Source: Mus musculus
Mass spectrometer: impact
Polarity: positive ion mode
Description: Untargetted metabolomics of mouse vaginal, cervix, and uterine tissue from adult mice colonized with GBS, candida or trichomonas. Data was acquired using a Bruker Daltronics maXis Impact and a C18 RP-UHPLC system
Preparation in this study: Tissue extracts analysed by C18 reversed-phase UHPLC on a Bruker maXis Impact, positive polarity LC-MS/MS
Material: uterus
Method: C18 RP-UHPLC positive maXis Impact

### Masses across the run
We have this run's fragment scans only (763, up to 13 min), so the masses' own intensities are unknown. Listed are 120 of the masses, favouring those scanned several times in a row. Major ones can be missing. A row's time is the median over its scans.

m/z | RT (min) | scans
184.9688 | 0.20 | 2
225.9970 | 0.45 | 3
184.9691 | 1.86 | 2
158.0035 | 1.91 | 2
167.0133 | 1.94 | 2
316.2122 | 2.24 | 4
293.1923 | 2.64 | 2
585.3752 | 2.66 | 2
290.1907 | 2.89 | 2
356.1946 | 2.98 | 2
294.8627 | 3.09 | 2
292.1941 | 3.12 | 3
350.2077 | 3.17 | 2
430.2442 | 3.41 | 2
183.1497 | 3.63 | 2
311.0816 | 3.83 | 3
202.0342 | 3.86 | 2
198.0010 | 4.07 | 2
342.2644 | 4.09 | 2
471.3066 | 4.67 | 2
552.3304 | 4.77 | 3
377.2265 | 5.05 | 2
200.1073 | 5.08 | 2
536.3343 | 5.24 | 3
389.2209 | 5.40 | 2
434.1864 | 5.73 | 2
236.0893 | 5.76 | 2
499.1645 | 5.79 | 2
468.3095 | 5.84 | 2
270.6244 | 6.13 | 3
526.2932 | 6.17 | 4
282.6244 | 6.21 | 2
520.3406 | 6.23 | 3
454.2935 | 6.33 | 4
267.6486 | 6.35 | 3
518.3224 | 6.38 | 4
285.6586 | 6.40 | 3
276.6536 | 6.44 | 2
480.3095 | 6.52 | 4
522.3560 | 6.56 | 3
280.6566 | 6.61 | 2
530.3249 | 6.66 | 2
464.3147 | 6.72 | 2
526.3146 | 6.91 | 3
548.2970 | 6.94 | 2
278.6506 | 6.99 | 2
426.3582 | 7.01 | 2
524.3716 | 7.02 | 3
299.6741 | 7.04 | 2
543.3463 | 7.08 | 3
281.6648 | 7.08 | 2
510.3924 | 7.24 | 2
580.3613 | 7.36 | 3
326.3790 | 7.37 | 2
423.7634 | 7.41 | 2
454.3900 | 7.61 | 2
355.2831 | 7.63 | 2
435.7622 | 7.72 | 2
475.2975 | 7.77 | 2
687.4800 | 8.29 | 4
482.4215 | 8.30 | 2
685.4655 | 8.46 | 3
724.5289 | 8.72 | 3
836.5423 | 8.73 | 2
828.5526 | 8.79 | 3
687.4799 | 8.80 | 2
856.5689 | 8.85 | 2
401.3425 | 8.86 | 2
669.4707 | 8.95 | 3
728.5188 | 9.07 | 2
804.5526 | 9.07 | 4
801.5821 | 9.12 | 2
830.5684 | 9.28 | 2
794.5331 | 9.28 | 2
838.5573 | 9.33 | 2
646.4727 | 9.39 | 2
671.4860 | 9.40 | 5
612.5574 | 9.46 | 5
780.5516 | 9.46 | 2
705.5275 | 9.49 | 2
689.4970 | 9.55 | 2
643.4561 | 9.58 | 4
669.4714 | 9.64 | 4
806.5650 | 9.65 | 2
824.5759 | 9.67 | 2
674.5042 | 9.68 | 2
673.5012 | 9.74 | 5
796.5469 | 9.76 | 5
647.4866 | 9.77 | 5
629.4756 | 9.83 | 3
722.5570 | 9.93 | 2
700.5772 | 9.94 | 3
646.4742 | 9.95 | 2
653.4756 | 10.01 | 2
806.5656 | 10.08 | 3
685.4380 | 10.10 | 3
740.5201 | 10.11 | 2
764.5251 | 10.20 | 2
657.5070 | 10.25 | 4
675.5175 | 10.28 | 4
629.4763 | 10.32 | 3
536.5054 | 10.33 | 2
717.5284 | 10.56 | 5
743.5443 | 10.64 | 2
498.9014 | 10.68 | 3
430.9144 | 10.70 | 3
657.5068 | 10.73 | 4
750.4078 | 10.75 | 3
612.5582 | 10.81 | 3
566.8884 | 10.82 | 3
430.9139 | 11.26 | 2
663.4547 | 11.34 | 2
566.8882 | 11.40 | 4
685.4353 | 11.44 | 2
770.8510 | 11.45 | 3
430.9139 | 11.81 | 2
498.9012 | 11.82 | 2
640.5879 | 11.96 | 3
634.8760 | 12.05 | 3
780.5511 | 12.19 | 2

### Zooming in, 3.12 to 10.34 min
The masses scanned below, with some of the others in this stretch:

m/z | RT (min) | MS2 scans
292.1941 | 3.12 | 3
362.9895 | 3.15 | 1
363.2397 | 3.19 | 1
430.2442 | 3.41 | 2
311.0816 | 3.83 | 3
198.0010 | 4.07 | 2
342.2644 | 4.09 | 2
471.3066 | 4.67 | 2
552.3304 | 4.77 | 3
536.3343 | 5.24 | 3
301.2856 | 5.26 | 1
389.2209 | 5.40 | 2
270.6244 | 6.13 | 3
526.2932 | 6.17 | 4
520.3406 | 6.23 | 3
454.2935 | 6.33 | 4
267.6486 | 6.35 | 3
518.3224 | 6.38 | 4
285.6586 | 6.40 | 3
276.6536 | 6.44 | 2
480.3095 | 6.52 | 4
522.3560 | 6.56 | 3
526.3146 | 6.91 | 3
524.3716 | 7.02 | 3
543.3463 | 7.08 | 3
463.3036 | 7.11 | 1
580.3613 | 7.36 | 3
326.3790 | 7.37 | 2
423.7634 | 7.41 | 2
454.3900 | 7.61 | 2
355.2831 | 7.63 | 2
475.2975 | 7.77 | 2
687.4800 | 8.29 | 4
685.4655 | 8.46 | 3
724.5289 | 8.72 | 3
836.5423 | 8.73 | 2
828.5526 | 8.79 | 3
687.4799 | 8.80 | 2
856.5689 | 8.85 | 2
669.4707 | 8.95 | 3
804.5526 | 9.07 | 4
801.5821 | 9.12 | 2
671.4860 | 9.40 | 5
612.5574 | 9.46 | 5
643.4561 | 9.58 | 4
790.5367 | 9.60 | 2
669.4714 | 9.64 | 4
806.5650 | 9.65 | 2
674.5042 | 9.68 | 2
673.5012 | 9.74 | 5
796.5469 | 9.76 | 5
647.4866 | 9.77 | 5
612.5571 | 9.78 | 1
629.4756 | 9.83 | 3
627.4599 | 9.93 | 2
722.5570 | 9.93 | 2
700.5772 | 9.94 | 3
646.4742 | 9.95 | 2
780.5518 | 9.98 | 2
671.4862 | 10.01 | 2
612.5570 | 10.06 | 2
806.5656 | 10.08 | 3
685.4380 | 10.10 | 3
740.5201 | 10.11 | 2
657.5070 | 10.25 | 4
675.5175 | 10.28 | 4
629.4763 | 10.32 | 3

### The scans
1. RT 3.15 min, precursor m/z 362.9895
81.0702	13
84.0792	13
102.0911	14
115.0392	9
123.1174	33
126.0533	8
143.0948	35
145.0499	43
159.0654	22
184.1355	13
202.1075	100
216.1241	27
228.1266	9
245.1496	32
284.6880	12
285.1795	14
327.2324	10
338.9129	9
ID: Low-mass fragments fit 145.0499 C6H9O4+, 123.1174 C9H15+, 115.0392 C5H7O3+, 81.0702 C6H9+.

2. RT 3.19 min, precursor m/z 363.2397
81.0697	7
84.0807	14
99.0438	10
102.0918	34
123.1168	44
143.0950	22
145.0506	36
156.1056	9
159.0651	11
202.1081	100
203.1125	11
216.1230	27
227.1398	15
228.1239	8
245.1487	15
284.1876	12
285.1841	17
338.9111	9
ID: Low-mass fragments fit 123.1168 C9H15+, 102.0918 C5H12NO+, 84.0807 C5H10N+, 81.0697 C6H9+.

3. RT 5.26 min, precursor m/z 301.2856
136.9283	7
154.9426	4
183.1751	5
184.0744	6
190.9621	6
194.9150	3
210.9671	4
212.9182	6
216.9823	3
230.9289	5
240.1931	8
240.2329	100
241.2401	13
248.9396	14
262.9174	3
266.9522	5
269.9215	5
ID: Best ion formula, uncertain: C17H37N2O2+. The call may need more than this one scan. Confidence 0.54.
Peak formulas, by exact mass:
  m/z 240.2329 C15H30NO+ (loss of C2H7NO)
  m/z 183.1751 C12H23O+
Possible structures for C17H36N2O2 [M+H]+ (probability):
  lauramidopropyl dimethylamine oxide, CCCCCCCCCCCC(=O)NCCC[N+](C)(C)[O-] 13%
  something else 87%

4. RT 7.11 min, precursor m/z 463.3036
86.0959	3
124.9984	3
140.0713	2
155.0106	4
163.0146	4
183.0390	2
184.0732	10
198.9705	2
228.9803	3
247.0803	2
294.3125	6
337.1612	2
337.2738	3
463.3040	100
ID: Low-mass fragments fit 140.0713 C7H10NO2+, 86.0959 C5H12N+.

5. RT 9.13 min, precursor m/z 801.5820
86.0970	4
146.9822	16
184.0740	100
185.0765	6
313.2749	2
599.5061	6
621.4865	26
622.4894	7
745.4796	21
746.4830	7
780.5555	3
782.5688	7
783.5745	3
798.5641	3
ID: Likely the lipid PC 36:3;O (C44H82NO9P, [M+H]+). What was isolated is the M+1 isotope of that ion. Confidence 0.78.

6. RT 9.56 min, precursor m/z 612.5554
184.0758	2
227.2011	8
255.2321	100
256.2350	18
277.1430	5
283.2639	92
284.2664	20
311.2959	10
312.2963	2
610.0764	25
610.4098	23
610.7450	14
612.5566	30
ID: Best ion formula, uncertain: C37H74NO5+. A better scan would help confirm this. Confidence 0.71.
Peak formulas, by exact mass:
  m/z 612.5566 C37H74NO5+ (precursor)
  m/z 311.2959 C20H39O2+
  m/z 283.2639 C18H35O2+
  m/z 255.2321 C16H31O2+
  m/z 227.2011 C14H27O2+
Possible structures for C37H74NO5 [M]+ (probability):
  CCCCCCCCCCCCCCCC(=O)OCC[N+](C)(CCO)CCOC(=O)CCCCCCCCCCCCC (in silico) 11%
  something else 89%

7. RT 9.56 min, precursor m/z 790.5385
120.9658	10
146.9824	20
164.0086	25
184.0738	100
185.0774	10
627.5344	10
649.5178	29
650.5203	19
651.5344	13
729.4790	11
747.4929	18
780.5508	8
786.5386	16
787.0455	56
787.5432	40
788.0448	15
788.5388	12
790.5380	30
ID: Best ion formula, uncertain: C45H77NO8P+. A better scan would help confirm this.

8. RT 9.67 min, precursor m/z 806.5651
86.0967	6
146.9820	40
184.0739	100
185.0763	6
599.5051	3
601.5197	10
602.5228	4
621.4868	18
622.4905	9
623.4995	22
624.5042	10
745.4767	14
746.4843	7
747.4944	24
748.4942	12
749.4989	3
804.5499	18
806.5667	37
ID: Best ion formula, uncertain: C44H82NNaO8P+. Confidence 0.70. Class: Glycerophospholipids. A better scan would help confirm this.
Peak formulas, by exact mass:
  m/z 806.5667 C44H82NNaO8P+ (precursor)
  m/z 747.4944 C41H73NaO8P+ (loss of C3H9N)
  m/z 146.9820 C2H5NaO4P+
  m/z 86.0967 C5H12N+

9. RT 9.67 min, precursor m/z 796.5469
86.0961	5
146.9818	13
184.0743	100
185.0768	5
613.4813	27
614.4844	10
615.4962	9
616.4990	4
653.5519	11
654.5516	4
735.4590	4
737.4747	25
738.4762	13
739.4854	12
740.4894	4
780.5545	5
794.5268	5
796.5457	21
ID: Best ion formula, uncertain: C42H80NNaO9P+. Confidence 0.64.
Peak formulas, by exact mass:
  m/z 796.5457 C42H80NNaO9P+ (precursor)
  m/z 737.4747 C39H71NaO9P+ (loss of C3H9N)
  m/z 615.4962 C37H68NaO5+
  m/z 146.9818 C2H5NaO4P+
  m/z 86.0961 C5H12N+

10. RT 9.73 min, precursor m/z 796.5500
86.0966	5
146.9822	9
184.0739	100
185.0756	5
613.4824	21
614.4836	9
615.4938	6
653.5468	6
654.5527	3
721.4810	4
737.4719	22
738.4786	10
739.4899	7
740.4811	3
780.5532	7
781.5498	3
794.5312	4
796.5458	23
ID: Best ion formula, uncertain: C42H80NNaO9P+. Confidence 0.64.
Peak formulas, by exact mass:
  m/z 796.5458 C42H80NNaO9P+ (precursor)
  m/z 739.4899 C39H73NaO9P+ (loss of C3H7N)
  m/z 737.4719 C39H71NaO9P+ (loss of C3H9N)
  m/z 615.4938 C39H68O3P+
  m/z 146.9822 C2H5NaO4P+
  m/z 86.0966 C5H12N+

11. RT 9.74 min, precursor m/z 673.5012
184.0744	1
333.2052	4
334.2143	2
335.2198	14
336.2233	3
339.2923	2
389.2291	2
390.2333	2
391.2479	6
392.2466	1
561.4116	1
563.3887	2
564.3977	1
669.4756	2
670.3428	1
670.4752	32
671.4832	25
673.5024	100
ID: Best ion formula, uncertain: C39H70NaO7+. A better scan would help confirm this.

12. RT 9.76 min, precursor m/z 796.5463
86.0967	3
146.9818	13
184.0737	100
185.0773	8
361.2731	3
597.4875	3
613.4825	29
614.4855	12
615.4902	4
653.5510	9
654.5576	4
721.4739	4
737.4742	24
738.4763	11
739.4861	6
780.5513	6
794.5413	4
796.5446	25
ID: Best ion formula, uncertain: C42H80NNaO9P+. Confidence 0.64.
Peak formulas, by exact mass:
  m/z 737.4742 C39H71NaO9P+ (loss of C3H9N)
  m/z 146.9818 C2H5NaO4P+

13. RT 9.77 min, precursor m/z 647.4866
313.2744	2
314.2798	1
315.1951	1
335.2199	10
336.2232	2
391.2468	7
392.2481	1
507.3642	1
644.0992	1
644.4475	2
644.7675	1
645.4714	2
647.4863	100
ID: C37H68NaO7+; most likely C37H68O7 as [M+Na]+. No structure assigned. Confidence 0.71.
Peak formulas, by exact mass:
  m/z 647.4863 C37H68NaO7+ (precursor)
  m/z 391.2468 C21H36NaO5+
  m/z 335.2199 C18H32NaO4+
  m/z 313.2744 C19H37O3+

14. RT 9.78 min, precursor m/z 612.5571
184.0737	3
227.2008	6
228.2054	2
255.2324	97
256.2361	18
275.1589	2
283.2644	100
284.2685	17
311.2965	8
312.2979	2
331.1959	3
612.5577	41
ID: Best ion formula, uncertain: C37H74NO5+. A better scan would help confirm this. Confidence 0.74.
Peak formulas, by exact mass:
  m/z 612.5577 C37H74NO5+ (precursor)
  m/z 311.2965 C20H39O2+
  m/z 283.2644 C18H35O2+
  m/z 255.2324 C16H31O2+
  m/z 227.2008 C14H27O2+
Possible structures for C37H74NO5 [M]+ (probability):
  CCCCCCCCCCCCCCCC(=O)OCC[N+](C)(CCO)CCOC(=O)CCCCCCCCCCCCC (in silico) 11%
  something else 89%

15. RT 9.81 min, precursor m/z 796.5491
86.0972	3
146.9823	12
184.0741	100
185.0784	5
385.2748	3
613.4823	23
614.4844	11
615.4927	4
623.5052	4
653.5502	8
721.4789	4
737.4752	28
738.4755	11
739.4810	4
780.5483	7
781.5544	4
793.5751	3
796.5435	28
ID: Best ion formula, uncertain: C42H80NNaO9P+. Confidence 0.64.
Peak formulas, by exact mass:
  m/z 796.5435 C42H80NNaO9P+ (precursor)
  m/z 737.4752 C39H71NaO9P+ (loss of C3H9N)
  m/z 615.4927 C39H68O3P+
  m/z 146.9823 C2H5NaO4P+

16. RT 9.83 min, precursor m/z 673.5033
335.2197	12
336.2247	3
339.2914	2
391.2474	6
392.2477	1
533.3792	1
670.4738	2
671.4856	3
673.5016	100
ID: Best ion formula, uncertain: C39H70NaO7+.
Peak formulas, by exact mass:
  m/z 673.5016 C39H70NaO7+ (precursor)
  m/z 339.2914 C21H39O3+
  m/z 335.2197 C18H32NaO4+

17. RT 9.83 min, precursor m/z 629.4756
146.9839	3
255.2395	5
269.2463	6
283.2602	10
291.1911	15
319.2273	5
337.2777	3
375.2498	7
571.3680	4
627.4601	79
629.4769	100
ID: Best ion formula, uncertain: C37H66NaO6+. Another ion of the same compound would help confirm this.

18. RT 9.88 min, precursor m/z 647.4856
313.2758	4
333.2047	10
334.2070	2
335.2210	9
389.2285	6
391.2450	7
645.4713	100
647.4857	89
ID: Best ion formula, uncertain: C37H68NaO7+.

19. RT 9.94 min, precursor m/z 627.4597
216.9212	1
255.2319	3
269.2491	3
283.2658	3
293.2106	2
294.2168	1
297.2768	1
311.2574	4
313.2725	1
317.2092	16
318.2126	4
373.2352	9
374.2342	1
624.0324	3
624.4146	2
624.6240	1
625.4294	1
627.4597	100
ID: Best ion formula, uncertain: C37H64NaO6+.
Peak formulas, by exact mass:
  m/z 627.4597 C37H64NaO6+ (precursor)
  m/z 373.2352 C21H34NaO4+
  m/z 317.2092 C18H30NaO3+
  m/z 269.2491 C17H33O2+
  m/z 255.2319 C16H31O2+

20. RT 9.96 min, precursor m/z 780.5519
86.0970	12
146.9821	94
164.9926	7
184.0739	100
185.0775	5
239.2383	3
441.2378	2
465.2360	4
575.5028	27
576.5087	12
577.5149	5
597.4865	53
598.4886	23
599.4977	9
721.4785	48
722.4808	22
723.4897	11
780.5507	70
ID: Best ion formula, uncertain: C42H80NNaO8P+. Confidence 0.62. Class: Glycerophospholipids.
Peak formulas, by exact mass:
  m/z 721.4785 C39H71NaO8P+ (loss of C3H9N)
  m/z 164.9926 C2H7NaO5P+
  m/z 146.9821 C2H5NaO4P+
  m/z 86.0970 C5H12N+

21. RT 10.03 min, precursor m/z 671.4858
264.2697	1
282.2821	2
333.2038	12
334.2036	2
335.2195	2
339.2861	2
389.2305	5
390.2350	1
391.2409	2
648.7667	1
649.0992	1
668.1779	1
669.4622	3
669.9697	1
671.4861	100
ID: C39H68NaO7+; most likely C39H68O7 as [M+Na]+. No structure assigned. A better scan would help confirm this. Confidence 0.86.
Peak formulas, by exact mass:
  m/z 671.4861 C39H68NaO7+ (precursor)
  m/z 389.2305 C21H34NaO5+
  m/z 335.2195 C18H32NaO4+
  m/z 333.2038 C18H30NaO4+

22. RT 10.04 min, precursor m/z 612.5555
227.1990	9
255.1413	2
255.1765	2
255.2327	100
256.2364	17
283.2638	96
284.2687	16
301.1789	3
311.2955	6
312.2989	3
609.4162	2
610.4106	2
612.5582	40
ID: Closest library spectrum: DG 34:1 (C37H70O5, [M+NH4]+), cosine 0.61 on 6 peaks; too weak to name it. Formula candidates: C37H74NO5+, score 0.58. Under C37H74NO5+: peaks explained: 311.2955 C20H39O2+, 283.2638 C18H35O2+, 255.2327 C16H31O2+.

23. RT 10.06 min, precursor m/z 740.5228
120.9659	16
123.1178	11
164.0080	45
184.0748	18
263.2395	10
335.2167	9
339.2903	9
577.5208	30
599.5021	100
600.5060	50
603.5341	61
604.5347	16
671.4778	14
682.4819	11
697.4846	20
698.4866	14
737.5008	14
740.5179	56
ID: Losses from the precursor: C2H8NO4P to 599.5021. Low-mass fragments fit 123.1178 C9H15+.

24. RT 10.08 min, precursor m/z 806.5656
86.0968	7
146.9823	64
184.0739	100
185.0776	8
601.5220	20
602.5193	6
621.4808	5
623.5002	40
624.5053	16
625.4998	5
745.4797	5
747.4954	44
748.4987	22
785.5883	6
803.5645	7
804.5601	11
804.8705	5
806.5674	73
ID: Best ion formula, uncertain: C44H82NNaO8P+. Confidence 0.74. Class: Glycerophospholipids.
Peak formulas, by exact mass:
  m/z 806.5674 C44H82NNaO8P+ (precursor)
  m/z 747.4954 C41H73NaO8P+ (loss of C3H9N)
  m/z 601.5220 C39H69O4+
  m/z 146.9823 C2H5NaO4P+
  m/z 86.0968 C5H12N+

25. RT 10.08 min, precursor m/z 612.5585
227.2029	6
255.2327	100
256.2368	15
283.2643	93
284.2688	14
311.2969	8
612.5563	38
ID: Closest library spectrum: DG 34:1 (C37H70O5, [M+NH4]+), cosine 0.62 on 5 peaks; too weak to name it. Formula candidates: C37H74NO5+, score 0.60. Under C37H74NO5+: fragments: 283.2643 C18H35O2+, 255.2327 C16H31O2+.

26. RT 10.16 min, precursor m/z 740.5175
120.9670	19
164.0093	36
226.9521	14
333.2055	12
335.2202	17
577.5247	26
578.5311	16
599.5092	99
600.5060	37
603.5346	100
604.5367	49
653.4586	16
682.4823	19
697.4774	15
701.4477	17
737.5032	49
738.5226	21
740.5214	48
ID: Best ion formula, uncertain: C39H76NNaO8P+. Another ion of the same compound would help confirm this.

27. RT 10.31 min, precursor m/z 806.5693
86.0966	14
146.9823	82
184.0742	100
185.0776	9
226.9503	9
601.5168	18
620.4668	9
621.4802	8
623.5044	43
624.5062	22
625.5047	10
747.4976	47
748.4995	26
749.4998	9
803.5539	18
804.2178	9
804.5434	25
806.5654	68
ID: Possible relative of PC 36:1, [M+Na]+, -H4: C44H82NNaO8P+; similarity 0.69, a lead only. Losses from the precursor: C3H9N to 747.4976. Low-mass fragments fit 86.0966 C5H12N+.

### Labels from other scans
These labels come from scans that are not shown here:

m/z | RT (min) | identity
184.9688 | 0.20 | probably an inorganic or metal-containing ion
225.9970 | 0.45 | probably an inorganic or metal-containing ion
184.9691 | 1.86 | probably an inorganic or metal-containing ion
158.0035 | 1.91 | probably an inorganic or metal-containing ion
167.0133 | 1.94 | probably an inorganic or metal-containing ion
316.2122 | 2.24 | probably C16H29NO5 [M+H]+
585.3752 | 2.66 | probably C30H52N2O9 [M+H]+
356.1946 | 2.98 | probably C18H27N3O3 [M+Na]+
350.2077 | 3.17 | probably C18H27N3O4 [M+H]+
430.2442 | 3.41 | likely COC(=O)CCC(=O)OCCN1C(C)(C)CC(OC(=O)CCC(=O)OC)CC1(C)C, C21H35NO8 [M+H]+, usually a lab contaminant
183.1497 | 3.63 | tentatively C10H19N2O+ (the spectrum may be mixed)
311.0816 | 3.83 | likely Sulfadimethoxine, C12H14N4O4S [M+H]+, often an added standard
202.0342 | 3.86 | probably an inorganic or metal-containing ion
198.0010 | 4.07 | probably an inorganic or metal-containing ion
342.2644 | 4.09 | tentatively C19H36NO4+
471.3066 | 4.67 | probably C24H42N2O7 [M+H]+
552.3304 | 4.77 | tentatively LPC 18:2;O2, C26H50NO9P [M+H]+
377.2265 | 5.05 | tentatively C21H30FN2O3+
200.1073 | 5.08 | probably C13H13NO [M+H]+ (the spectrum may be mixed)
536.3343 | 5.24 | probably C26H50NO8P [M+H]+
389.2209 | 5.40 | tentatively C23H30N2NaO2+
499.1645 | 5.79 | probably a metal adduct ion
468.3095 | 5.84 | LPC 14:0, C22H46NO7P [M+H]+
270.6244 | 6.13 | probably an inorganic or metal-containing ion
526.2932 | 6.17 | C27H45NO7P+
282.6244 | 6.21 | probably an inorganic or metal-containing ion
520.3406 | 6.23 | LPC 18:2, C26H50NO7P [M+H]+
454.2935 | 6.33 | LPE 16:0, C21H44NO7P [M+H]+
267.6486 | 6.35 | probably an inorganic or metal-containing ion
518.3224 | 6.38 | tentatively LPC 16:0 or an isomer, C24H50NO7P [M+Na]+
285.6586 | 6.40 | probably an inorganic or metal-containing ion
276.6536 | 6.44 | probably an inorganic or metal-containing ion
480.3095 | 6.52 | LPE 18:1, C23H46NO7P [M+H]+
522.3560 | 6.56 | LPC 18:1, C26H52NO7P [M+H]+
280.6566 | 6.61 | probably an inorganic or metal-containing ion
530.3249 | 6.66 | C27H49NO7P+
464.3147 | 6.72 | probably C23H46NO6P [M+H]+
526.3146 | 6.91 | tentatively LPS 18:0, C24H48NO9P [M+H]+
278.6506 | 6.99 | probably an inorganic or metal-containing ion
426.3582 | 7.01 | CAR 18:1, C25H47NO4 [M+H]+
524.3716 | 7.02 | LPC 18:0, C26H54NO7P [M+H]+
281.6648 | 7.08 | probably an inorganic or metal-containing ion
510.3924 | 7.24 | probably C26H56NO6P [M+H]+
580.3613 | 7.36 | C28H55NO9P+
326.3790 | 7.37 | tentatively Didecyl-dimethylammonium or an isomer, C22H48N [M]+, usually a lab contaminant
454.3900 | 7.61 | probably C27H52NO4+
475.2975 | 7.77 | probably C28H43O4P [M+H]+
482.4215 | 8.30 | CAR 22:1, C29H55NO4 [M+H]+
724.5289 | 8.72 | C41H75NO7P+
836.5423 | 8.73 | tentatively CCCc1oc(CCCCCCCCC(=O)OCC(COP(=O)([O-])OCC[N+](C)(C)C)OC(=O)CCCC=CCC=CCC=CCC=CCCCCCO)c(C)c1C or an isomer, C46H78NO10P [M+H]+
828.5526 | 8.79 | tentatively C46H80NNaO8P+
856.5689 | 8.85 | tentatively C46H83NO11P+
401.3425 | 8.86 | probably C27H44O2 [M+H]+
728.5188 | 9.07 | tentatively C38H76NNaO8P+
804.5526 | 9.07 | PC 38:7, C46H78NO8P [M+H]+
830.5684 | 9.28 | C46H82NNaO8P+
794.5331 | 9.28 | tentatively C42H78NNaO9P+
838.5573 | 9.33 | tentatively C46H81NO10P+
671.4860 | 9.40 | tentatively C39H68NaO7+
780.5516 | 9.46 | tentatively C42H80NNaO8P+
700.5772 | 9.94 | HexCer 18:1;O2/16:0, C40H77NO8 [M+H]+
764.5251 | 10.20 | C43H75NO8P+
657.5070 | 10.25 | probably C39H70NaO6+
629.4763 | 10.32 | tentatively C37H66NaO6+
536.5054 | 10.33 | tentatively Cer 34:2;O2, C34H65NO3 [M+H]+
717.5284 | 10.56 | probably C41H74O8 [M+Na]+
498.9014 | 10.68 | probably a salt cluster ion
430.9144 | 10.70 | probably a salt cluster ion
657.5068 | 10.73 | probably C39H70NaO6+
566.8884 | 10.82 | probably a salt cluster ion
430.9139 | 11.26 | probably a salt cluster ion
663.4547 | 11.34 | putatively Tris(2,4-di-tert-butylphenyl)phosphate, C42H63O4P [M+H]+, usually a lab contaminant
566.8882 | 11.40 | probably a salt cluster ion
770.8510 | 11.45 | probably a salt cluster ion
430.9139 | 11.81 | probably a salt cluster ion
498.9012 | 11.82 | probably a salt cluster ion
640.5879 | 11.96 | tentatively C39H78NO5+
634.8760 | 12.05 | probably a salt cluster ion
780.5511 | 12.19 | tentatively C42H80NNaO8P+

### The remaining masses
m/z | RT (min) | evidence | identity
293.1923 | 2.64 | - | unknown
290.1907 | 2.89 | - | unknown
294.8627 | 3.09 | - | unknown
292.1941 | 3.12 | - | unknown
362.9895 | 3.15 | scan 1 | unknown
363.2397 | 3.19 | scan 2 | unknown
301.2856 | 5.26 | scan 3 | tentatively C17H37N2O2+
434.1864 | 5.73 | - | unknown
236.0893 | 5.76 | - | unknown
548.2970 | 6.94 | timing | probably [M+Na]+ of the molecule that gives 526.3146 (tentatively LPS 18:0)
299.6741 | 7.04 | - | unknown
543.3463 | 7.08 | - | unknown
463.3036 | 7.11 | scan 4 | unknown
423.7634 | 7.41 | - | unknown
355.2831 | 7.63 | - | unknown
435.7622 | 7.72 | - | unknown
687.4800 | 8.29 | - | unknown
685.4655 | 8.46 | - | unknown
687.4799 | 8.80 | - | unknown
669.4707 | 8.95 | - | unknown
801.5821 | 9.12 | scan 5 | perhaps an isotope peak of C44H83NO9P+
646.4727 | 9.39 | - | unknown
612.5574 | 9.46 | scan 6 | tentatively C37H74NO5+
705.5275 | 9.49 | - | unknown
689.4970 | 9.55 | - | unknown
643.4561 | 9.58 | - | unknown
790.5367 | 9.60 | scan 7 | tentatively C45H77NO8P+
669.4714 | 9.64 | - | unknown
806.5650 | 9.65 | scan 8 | tentatively C44H82NNaO8P+
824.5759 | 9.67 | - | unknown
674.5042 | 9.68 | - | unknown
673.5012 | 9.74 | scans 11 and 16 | tentatively C39H70NaO7+
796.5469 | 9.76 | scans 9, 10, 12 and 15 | tentatively C42H80NNaO9P+
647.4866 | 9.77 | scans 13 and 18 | probably C37H68O7 [M+Na]+
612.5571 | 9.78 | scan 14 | tentatively C37H74NO5+
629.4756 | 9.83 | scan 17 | tentatively C37H66NaO6+
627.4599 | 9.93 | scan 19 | tentatively C37H64NaO6+
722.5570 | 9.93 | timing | probably [M+Na]+ of the molecule that gives 700.5772 (HexCer 18:1;O2/16:0)
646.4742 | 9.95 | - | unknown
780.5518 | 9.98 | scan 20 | tentatively C42H80NNaO8P+
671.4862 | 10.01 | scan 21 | probably C39H68O7 [M+Na]+
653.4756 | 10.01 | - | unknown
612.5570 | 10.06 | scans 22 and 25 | unknown
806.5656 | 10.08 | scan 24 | tentatively C44H82NNaO8P+
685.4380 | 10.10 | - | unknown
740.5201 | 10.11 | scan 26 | tentatively C39H76NNaO8P+
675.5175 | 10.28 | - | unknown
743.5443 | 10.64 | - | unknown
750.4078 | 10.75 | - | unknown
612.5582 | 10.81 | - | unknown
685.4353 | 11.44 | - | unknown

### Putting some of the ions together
- At 6.91 min, 2 masses probably come from one molecule, tentatively LPS 18:0 (C24H48NO9P): 526.3146 [M+H]+ and 548.2970 [M+Na]+.
- At 9.94 min, 2 masses probably come from one molecule, HexCer 18:1;O2/16:0 (C40H77NO8): 700.5772 [M+H]+ and 722.5570 [M+Na]+.